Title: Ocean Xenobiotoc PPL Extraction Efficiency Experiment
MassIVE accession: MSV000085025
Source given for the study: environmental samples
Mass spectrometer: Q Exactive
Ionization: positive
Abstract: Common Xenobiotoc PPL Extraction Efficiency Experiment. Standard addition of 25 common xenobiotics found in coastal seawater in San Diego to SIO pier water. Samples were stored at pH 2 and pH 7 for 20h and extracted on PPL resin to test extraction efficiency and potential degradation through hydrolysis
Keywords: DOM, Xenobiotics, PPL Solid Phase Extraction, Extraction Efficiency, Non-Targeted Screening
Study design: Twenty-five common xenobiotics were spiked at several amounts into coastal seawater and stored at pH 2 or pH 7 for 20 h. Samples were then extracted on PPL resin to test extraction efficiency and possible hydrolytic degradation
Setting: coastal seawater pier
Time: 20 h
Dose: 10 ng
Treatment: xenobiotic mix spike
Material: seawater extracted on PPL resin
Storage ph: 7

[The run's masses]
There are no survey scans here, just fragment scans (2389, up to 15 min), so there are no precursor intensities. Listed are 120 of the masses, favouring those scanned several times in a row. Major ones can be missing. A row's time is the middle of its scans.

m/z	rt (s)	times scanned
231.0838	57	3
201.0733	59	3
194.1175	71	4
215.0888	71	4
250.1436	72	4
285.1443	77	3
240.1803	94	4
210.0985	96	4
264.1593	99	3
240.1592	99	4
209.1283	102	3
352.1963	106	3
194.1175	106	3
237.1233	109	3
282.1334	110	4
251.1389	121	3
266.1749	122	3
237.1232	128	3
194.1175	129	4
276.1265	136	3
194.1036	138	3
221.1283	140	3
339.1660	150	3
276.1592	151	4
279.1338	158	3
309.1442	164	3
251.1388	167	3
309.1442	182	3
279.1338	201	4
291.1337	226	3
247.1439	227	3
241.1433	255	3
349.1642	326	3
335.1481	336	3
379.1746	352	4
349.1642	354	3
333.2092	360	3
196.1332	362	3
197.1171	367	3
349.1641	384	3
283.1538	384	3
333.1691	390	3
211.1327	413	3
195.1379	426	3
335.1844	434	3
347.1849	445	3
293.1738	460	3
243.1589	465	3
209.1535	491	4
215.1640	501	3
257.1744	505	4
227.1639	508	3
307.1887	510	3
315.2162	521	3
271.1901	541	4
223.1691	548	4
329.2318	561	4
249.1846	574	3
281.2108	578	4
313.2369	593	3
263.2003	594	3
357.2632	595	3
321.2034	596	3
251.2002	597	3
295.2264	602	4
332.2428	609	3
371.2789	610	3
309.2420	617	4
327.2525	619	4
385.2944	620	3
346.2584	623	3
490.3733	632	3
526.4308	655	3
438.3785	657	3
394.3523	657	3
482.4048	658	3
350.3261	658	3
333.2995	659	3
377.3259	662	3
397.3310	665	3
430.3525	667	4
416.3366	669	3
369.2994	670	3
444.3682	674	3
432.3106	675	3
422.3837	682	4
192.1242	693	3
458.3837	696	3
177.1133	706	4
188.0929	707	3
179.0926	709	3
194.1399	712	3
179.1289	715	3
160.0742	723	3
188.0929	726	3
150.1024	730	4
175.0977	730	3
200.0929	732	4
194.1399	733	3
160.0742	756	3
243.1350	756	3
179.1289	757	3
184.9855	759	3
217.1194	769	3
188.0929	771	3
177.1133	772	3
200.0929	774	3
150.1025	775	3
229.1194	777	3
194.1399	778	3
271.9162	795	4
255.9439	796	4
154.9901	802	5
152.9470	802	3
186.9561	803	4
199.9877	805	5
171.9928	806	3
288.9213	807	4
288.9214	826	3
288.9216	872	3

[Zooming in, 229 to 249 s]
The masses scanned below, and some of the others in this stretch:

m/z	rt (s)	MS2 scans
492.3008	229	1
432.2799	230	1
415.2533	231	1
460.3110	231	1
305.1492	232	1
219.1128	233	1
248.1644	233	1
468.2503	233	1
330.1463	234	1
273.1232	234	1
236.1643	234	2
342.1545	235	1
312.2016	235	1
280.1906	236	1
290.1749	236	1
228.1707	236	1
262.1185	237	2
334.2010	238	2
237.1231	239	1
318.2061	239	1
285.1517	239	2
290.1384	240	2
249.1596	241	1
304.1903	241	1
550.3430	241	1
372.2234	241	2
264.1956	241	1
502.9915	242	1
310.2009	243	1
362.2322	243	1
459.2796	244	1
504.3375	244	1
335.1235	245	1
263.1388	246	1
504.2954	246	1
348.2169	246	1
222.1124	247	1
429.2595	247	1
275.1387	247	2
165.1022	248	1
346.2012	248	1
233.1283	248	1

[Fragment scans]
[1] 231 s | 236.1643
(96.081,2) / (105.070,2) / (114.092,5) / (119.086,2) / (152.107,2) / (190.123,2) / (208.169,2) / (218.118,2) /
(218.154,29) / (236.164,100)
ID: The ion is C14H22NO2+.
Peaks:
96.081 = C6H10N+ loss of C8H12O2
105.070 = C8H9+ loss of C6H13NO2
114.092 = C6H12NO+ loss of C8H10O
119.086 = C9H11+ loss of C5H11NO2
152.107 = C9H14NO+ loss of C5H8O
190.123 = C12H16NO+ loss of C2H6O
208.169 = C13H22NO+ loss of CO
218.154 = C14H20NO+ loss of H2O
236.164 = C14H22NO2+ precursor

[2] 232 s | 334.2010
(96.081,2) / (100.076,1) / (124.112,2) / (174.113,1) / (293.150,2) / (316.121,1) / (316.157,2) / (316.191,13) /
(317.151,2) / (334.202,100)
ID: C19H28NO4+; most likely C19H27NO4 as [M+H]+. No structure assigned.
Structure candidates for C19H27NO4 [M+H]+, most likely first:
Drotebanol, COc1ccc2c(c1OC)C13CCN(C)C(C2)C1(O)CCC(O)C3 14%
C=C1CC(O)C2C(OC(=O)C2N2CCCCC2)C2C(C)C(=O)CC12 6%
CC1CN2C(=O)C3CCCC4(O)C(O)CCC45C(=O)C1CC2C35C 4%
other 76%
Peaks:
96.081 = C6H10N+
100.076 = C5H10NO+
124.112 = C8H14N+
174.113 = C8H16NO3+ loss of C11H12O
316.191 = C19H26NO3+ loss of H2O
334.202 = C19H28NO4+ precursor

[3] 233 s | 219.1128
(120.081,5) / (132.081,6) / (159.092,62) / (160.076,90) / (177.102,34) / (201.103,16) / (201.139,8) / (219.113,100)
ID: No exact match. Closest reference: C5:0 Serotonin, CCCCC(=O)NCCc1c[nH]c2ccc(O)cc12 ([M+H]+ 261.1598), shifted by -42.0470 (-C3H6). So [M+H]+ of C12H14N2O2. The formula is firmer than the structure.
Peaks:
132.081 = C9H10N+ loss of C3H5NO2
159.092 = C10H11N2+ loss of C2H4O2
160.076 = C10H10NO+ loss of C2H5NO
177.102 = C10H13N2O+ loss of C2H2O
201.103 = C12H13N2O+ loss of H2O
219.113 = C12H15N2O2+ precursor

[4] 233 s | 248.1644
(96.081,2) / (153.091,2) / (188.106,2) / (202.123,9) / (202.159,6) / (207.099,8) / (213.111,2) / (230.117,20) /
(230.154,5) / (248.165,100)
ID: C15H22NO2+; most likely C15H21NO2 as [M+H]+. No structure assigned.

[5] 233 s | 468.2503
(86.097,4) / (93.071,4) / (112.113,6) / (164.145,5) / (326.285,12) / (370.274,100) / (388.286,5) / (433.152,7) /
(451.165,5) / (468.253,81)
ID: Neutral losses: H3PO4 to 370.274. Low-mass fragments fit 112.113 C7H14N+. Candidate ion formulas, none certain: C24H39NO6P+, score 0.17.

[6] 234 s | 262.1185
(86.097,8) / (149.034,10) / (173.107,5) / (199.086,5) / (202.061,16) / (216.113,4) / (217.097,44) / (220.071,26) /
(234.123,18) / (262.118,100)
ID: [M+H]+ of C13H15N3O3, probably Imazapyr, CC(C)C1(C)NC(c2ncccc2C(=O)O)=NC1=O.
Structure candidates for C13H15N3O3 [M+H]+, most likely first:
Imazapyr, CC(C)C1(C)NC(c2ncccc2C(=O)O)=NC1=O 86%
other 14%
Peaks:
86.097 = C5H12N+ loss of C8H4N2O3
149.034 = C7H5N2O2+ loss of C6H11NO
173.107 = C11H13N2+ loss of C2H3NO3
199.086 = C12H11N2O+ loss of CH5NO2
202.061 = C10H8N3O2+ loss of C3H8O
216.113 = C12H14N3O+ loss of CH2O2
217.097 = C12H13N2O2+ loss of CH3NO
220.071 = C10H10N3O3+ loss of C3H6
234.123 = C12H16N3O2+ loss of CO
262.118 = C13H16N3O3+ precursor

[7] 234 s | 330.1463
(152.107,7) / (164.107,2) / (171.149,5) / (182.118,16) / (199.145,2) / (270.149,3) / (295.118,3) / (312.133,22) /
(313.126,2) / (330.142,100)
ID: Low-mass fragments fit 171.149 C9H19N2O+, 152.107 C9H14NO+.

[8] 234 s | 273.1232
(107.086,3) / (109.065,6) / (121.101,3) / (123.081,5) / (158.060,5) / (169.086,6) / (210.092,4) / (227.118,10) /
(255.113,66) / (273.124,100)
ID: The ion is C15H17N2O3+.
Peaks:
107.086 = C8H11+ loss of C7H6N2O3
109.065 = C7H9O+ loss of C8H8N2O2
123.081 = C8H11O+ loss of C7H6N2O2
158.060 = C10H8NO+ loss of C5H9NO2
169.086 = C9H13O3+ loss of C6H4N2
210.092 = C14H12NO+ loss of CH5NO2
227.118 = C14H15N2O+ loss of CH2O2
255.113 = C15H15N2O2+ loss of H2O
273.124 = C15H17N2O3+ precursor

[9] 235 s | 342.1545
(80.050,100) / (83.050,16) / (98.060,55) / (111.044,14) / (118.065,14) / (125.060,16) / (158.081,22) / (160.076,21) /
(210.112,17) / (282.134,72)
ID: The ion is C16H24NO7+.
Peaks:
80.050 = C5H6N+
83.050 = C5H7O+
98.060 = C5H8NO+
111.044 = C6H7O2+
118.065 = C8H8N+
125.060 = C7H9O2+
158.081 = C7H12NO3+ loss of C9H12O4
160.076 = C10H10NO+ loss of C6H14O6
210.112 = C11H16NO3+ loss of C5H8O4
282.134 = C14H20NO5+ loss of C2H4O2

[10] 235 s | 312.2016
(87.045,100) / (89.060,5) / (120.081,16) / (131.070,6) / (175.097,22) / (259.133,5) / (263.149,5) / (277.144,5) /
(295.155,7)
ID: C13H30NO7+; most likely C13H26O7 as [M+NH4]+. No structure assigned. Class: Organooxygen compounds.
Structure candidates for C13H26O7 [M+NH4]+, most likely first:
COCCOCCOCCOCCOCCOC(C)=O 18%
2-methoxy-1,4,7,10,13,16-hexaoxacyclooctadecane, COC1COCCOCCOCCOCCOCCO1 7%
COCCOCCOCCOCCOCCOCC=O 3%
other 72%
Peaks:
87.045 = C4H7O2+
89.060 = C4H9O2+
131.070 = C6H11O3+
263.149 = C12H23O6+

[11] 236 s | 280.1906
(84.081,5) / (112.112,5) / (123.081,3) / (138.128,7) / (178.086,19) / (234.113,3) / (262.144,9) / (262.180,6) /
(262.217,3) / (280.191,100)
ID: The ion is C16H26NO3+.
Peaks:
84.081 = C5H10N+ loss of C11H16O3
112.112 = C7H14N+ loss of C9H12O3
123.081 = C8H11O+ loss of C8H15NO2
138.128 = C9H16N+ loss of C7H10O3
178.086 = C10H12NO2+ loss of C6H14O
262.180 = C16H24NO2+ loss of H2O
280.191 = C16H26NO3+ precursor

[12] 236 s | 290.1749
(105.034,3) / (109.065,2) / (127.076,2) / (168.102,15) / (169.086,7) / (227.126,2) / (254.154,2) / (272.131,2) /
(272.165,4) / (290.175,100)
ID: The ion is C17H24NO3+.
Peaks:
105.034 = C7H5O+ loss of C10H19NO2
109.065 = C7H9O+ loss of C10H15NO2
127.076 = C7H11O2+ loss of C10H13NO
168.102 = C9H14NO2+ loss of C8H10O
169.086 = C9H13O3+ loss of C8H11N
254.154 = C17H20NO+ loss of 2 H2O
272.165 = C17H22NO2+ loss of H2O
290.175 = C17H24NO3+ precursor

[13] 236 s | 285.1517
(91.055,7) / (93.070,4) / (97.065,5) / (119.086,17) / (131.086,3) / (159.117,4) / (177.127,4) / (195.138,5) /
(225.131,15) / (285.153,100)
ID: Best ion formula, uncertain: C15H25O3S+.
Peaks:
91.055 = C7H7+ loss of C8H18O3S
93.070 = C7H9+ loss of C8H16O3S
97.065 = C6H9O+ loss of C9H16O2S
119.086 = C9H11+ loss of C6H14O3S
131.086 = C10H11+
159.117 = C12H15+
177.127 = C12H17O+ loss of C3H8O2S
195.138 = C12H19O2+ loss of C3H6OS
225.131 = C13H21OS+ loss of C2H4O2
285.153 = C15H25O3S+ precursor

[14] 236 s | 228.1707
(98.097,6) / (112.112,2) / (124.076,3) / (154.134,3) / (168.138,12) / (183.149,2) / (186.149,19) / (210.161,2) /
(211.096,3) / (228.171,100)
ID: Best ion formula, uncertain: C11H22N3O2+.
Peaks:
98.097 = C6H12N+ loss of C5H10N2O2
112.112 = C7H14N+ loss of C4H8N2O2
124.076 = C7H10NO+ loss of C4H12N2O
154.134 = C8H16N3+ loss of C3H6O2
168.138 = C10H18NO+ loss of CH4N2O
183.149 = C10H19N2O+ loss of CH3NO
186.149 = C10H20NO2+ loss of CH2N2
210.161 = C11H20N3O+ loss of H2O
228.171 = C11H22N3O2+ precursor

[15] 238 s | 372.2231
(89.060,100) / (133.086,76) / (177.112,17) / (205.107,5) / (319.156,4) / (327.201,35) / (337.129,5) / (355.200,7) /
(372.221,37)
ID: C15H34NO9+; most likely C15H30O9 as [M+NH4]+. No structure assigned.
Structure candidates for C15H30O9 [M+NH4]+, most likely first:
O=C(O)CCOCCOCCOCCOCCOCCOCCO 11%
O=COCCOCCOCCOCCOCCOCCOCCO (in silico) 10%
other 79%
Peaks:
89.060 = C4H9O2+
177.112 = C8H17O4+ loss of C7H17NO5
327.201 = C14H31O8+ loss of CH3NO
372.221 = C15H34NO9+ precursor

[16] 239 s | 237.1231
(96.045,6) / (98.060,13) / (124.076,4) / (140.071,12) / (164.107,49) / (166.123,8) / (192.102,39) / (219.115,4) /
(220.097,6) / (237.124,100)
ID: The ion is C12H17N2O3+.
Peaks:
96.045 = C5H6NO+ loss of C7H11NO2
98.060 = C5H8NO+ loss of C7H9NO2
124.076 = C7H10NO+ loss of C5H7NO2
140.071 = C7H10NO2+ loss of C5H7NO
164.107 = C10H14NO+ loss of C2H3NO2
166.123 = C10H16NO+ loss of C2HNO2
192.102 = C11H14NO2+ loss of CH3NO
220.097 = C12H14NO3+ loss of NH3
237.124 = C12H17N2O3+ precursor

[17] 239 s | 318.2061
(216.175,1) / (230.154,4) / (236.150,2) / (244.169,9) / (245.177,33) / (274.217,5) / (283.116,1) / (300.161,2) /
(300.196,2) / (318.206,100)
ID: The ion is C19H28NO3+.
Peaks:
216.175 = C15H22N+ loss of C4H6O3
230.154 = C15H20NO+ loss of C4H8O2
244.169 = C16H22NO+ loss of C3H6O2
245.177 = C16H23NO+•
274.217 = C18H28NO+ loss of CO2
300.196 = C19H26NO2+ loss of H2O
318.206 = C19H28NO3+ precursor

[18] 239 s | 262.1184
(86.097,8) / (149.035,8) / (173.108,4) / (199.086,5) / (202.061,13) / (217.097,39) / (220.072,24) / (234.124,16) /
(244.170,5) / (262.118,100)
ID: Putatively Imazapyr (C13H15N3O3, [M+H]+): CC(C)C1(C)N=C(c2ncccc2C(=O)O)NC1=O.
Peaks:
86.097 = C5H12N+ loss of C8H4N2O3
149.035 = C7H5N2O2+ loss of C6H11NO
173.108 = C11H13N2+ loss of C2H3NO3
199.086 = C12H11N2O+ loss of CH5NO2
202.061 = C10H8N3O2+ loss of C3H8O
217.097 = C12H13N2O2+ loss of CH3NO
220.072 = C10H10N3O3+ loss of C3H6
234.124 = C12H16N3O2+ loss of CO
262.118 = C13H16N3O3+ precursor

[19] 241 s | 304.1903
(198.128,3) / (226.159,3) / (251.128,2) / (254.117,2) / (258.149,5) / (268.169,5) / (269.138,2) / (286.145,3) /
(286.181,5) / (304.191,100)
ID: The ion is C18H26NO3+.
Peaks:
198.128 = C14H16N+ loss of C4H10O3
226.159 = C16H20N+ loss of C2H6O3
258.149 = C16H20NO2+ loss of C2H6O
286.181 = C18H24NO2+ loss of H2O
304.191 = C18H26NO3+ precursor

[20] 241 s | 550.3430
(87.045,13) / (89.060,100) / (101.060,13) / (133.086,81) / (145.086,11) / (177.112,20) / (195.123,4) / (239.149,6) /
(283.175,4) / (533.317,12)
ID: Tentatively OCCOCCOCCOCC(COCCOCCO)(COCCOCCO)COCCOCCO or a related isomer (C23H48O13, [M+NH4]+).
Peaks:
87.045 = C4H7O2+
89.060 = C4H9O2+
101.060 = C5H9O2+
145.086 = C7H13O3+
177.112 = C8H17O4+
195.123 = C8H19O5+
239.149 = C10H23O6+
283.175 = C12H27O7+
533.317 = C23H49O13+ loss of NH3

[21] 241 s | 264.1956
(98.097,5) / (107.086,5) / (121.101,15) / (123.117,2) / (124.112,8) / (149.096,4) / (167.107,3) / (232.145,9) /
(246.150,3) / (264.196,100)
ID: The ion is C16H26NO2+.
Peaks:
98.097 = C6H12N+ loss of C10H14O2
107.086 = C8H11+ loss of C8H15NO2
123.117 = C9H15+ loss of C7H11NO2
124.112 = C8H14N+ loss of C8H12O2
149.096 = C10H13O+ loss of C6H13NO
167.107 = C10H15O2+ loss of C6H11N
264.196 = C16H26NO2+ precursor

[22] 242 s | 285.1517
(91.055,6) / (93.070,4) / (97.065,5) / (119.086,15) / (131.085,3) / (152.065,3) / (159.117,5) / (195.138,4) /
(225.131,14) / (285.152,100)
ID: Best ion formula, uncertain: C15H25O3S+.
Peaks:
91.055 = C7H7+ loss of C8H18O3S
93.070 = C7H9+ loss of C8H16O3S
97.065 = C6H9O+ loss of C9H16O2S
119.086 = C9H11+ loss of C6H14O3S
131.085 = C10H11+
152.065 = C9H12S+•
159.117 = C12H15+
195.138 = C12H19O2+ loss of C3H6OS
225.131 = C13H21OS+ loss of C2H4O2
285.152 = C15H25O3S+ precursor

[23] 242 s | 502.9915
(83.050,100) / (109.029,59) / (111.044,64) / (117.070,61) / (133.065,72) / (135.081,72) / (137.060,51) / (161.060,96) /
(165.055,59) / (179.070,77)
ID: Low-mass fragments fit 135.081 C9H11O+, 117.070 C9H9+, 111.044 C6H7O2+, 109.029 C6H5O2+, 83.050 C5H7O+.

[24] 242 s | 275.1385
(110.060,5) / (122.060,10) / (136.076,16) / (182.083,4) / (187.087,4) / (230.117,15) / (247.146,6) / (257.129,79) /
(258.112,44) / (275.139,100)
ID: The ion is C15H19N2O3+.
Peaks:
110.060 = C6H8NO+ loss of C9H11NO2
122.060 = C7H8NO+ loss of C8H11NO2
136.076 = C8H10NO+ loss of C7H9NO2
187.087 = C11H11N2O+ loss of C4H8O2
230.117 = C14H16NO2+ loss of CH3NO
247.146 = C14H19N2O2+ loss of CO
257.129 = C15H17N2O2+ loss of H2O
258.112 = C15H16NO3+ loss of NH3
275.139 = C15H19N2O3+ precursor

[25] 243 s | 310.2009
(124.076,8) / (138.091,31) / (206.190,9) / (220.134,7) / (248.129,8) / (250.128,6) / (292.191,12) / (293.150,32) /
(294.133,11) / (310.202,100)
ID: Best ion formula, uncertain: C17H28NO4+.
Peaks:
124.076 = C7H10NO+ loss of C10H18O3
138.091 = C8H12NO+ loss of C9H16O3
206.190 = C14H24N+ loss of C3H4O4
220.134 = C13H18NO2+ loss of C4H10O2
248.129 = C14H18NO3+
292.191 = C17H26NO3+ loss of H2O
310.202 = C17H28NO4+ precursor

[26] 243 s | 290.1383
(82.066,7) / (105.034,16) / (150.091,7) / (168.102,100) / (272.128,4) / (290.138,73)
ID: Benzoylecgonine, C16H19NO4, [M+H]+, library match (level 2). SMILES CN1C2CCC1C(C(=O)O)C(OC(=O)c1ccccc1)C2 Isomers are not excluded. Belongs to Benzene and substituted derivatives.
Peaks:
82.066 = C5H8N+
105.034 = C7H5O+ benzoyl
150.091 = C9H12NO+ loss of C7H8O3
168.102 = C9H14NO2+ (piece *C1CC2CCC(C1C(=O)O)N2C)
272.128 = C16H18NO3+ loss of H2O
290.138 = C16H20NO4+ precursor

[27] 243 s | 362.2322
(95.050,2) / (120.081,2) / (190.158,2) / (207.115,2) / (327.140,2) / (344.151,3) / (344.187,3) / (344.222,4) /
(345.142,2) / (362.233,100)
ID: The ion is C21H32NO4+.
Peaks:
95.050 = C6H7O+
120.081 = C8H10N+
362.233 = C21H32NO4+ precursor

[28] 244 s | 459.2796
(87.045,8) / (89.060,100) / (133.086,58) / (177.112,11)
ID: The ion is C20H43O11+. Class: Organooxygen compounds.
Peaks:
87.045 = C4H7O2+
89.060 = C4H9O2+
177.112 = C8H17O4+

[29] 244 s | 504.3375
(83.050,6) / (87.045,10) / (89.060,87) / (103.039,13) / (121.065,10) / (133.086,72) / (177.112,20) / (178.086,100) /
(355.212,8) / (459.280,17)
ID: The ion is C22H50NO11+. Class: Organooxygen compounds. A better scan would help confirm this.
Peaks:
83.050 = C5H7O+
87.045 = C4H7O2+
89.060 = C4H9O2+
103.039 = C4H7O3+
121.065 = C8H9O+
177.112 = C8H17O4+
178.086 = C10H12NO2+
459.280 = C20H43O11+ loss of C2H7N

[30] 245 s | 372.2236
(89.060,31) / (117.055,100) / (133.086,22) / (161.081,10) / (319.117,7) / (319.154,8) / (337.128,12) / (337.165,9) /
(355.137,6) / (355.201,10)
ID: Low-mass fragments fit 161.081 C7H13O4+, 117.055 C5H9O3+, 89.060 C4H9O2+. Often a marker: 89.060 (polyethylene glycol unit); isomers are possible.

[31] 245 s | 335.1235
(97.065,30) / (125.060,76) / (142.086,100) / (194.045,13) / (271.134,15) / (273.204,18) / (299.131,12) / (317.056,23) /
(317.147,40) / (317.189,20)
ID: Low-mass fragments fit 142.086 C7H12NO2+, 125.060 C7H9O2+, 97.065 C6H9O+.

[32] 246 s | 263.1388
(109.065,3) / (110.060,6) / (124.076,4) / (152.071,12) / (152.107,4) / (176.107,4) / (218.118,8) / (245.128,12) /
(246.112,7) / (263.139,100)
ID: The ion is C14H19N2O3+. A better scan would help confirm this.
Peaks:
109.065 = C7H9O+ loss of C7H10N2O2
110.060 = C6H8NO+ loss of C8H11NO2
124.076 = C7H10NO+ loss of C7H9NO2
152.071 = C8H10NO2+ loss of C6H9NO
152.107 = C9H14NO+ loss of C5H5NO2
176.107 = C11H14NO+ loss of C3H5NO2
218.118 = C13H16NO2+ loss of CH3NO
245.128 = C14H17N2O2+ loss of H2O
246.112 = C14H16NO3+ loss of NH3
263.139 = C14H19N2O3+ precursor

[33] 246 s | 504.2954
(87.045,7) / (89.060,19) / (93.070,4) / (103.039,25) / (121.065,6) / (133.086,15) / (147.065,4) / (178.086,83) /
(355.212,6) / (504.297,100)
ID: Candidate ion formulas, none certain: C28H42NO7+, score 0.85. If C28H42NO7+: fragment formulas: 355.212 C19H31O6+, 178.086 C10H12NO2+, 147.065 C6H11O4+, 121.065 C8H9O+, 103.039 C4H7O3+, 93.070 C7H9+, 87.045 C4H7O2+.

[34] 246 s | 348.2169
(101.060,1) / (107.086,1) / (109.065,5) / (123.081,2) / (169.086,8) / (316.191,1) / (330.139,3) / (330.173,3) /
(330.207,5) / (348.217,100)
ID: The ion is C20H30NO4+.
Peaks:
101.060 = C5H9O2+
107.086 = C8H11+
109.065 = C7H9O+
123.081 = C8H11O+
169.086 = C9H13O3+ loss of C11H17NO
316.191 = C19H26NO3+ loss of CH4O
330.207 = C20H28NO3+ loss of H2O
348.217 = C20H30NO4+ precursor

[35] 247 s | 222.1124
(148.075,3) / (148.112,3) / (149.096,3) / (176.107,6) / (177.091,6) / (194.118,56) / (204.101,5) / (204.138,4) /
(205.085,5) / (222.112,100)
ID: The ion is C12H16NO3+.
Peaks:
148.075 = C9H10NO+ loss of C3H6O2
148.112 = C10H14N+ loss of C2H2O3
149.096 = C10H13O+ loss of C2H3NO2
176.107 = C11H14NO+ loss of CH2O2
177.091 = C11H13O2+ loss of CH3NO
194.118 = C11H16NO2+ loss of CO
205.085 = C12H13O3+ loss of NH3
222.112 = C12H16NO3+ precursor

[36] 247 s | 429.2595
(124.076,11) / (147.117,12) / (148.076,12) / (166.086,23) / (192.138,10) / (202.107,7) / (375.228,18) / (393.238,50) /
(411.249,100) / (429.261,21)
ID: C21H37N2O7+; most likely C21H36N2O7 as [M+H]+. No structure assigned.
Peaks:
124.076 = C7H10NO+
147.117 = C11H15+
148.076 = C9H10NO+
166.086 = C9H12NO2+
192.138 = C12H18NO+
202.107 = C9H16NO4+
375.228 = C21H31N2O4+ loss of 3 H2O
393.238 = C21H33N2O5+ loss of 2 H2O
411.249 = C21H35N2O6+ loss of H2O
429.261 = C21H37N2O7+ precursor

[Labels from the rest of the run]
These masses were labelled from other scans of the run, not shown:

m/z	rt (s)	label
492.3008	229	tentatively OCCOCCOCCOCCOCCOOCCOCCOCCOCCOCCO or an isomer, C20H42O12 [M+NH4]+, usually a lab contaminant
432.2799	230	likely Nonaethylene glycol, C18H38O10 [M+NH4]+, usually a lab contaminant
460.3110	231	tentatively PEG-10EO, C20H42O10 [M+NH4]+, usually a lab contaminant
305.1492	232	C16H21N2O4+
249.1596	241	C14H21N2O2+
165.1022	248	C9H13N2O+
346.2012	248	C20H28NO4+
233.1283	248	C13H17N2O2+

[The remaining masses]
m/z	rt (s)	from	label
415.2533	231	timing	probably [M+H]+ of the molecule that gives 432.2799 (likely Nonaethylene glycol), usually a lab contaminant
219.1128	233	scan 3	probably C12H14N2O2 [M+H]+
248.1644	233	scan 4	probably C15H21NO2 [M+H]+
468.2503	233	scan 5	unknown
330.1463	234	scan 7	unknown
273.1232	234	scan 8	C15H17N2O3+
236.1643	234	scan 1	C14H22NO2+
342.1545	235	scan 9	C16H24NO7+
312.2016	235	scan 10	probably C13H26O7 [M+NH4]+
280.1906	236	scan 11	C16H26NO3+
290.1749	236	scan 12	C17H24NO3+
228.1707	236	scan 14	tentatively C11H22N3O2+
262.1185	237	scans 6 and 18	likely Imazapyr, C13H15N3O3 [M+H]+
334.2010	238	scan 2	probably C19H27NO4 [M+H]+
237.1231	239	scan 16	C12H17N2O3+
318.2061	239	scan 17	C19H28NO3+
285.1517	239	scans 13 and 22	tentatively C15H25O3S+
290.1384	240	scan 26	putatively Benzoylecgonine, C16H19NO4 [M+H]+
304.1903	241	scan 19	C18H26NO3+
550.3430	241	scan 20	tentatively OCCOCCOCCOCC(COCCOCCO)(COCCOCCO)COCCOCCO or an isomer, C23H48O13 [M+NH4]+, usually a lab contaminant
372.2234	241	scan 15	probably C15H30O9 [M+NH4]+, in a PEG-type series, so probably a contaminant
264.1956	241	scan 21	C16H26NO2+
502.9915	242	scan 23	unknown
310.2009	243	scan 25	tentatively C17H28NO4+
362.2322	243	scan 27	C21H32NO4+
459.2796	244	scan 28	C20H43O11+, in a PEG-type series, so probably a contaminant
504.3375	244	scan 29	probably C22H50NO11+, in a PEG-type series, so probably a contaminant
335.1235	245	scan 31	unknown
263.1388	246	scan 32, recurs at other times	probably C14H19N2O3+ (perhaps background, or a peak's tail)
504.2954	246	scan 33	unknown
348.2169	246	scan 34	C20H30NO4+
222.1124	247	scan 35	C12H16NO3+
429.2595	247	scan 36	probably C21H36N2O7 [M+H]+
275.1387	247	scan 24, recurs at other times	C15H19N2O3+ (perhaps background, or a peak's tail)

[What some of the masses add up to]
- At 230 s, 2 masses probably come from one molecule, likely Nonaethylene glycol (C18H38O10), usually a lab contaminant: 432.2799 [M+NH4]+ and 415.2533 [M+H]+.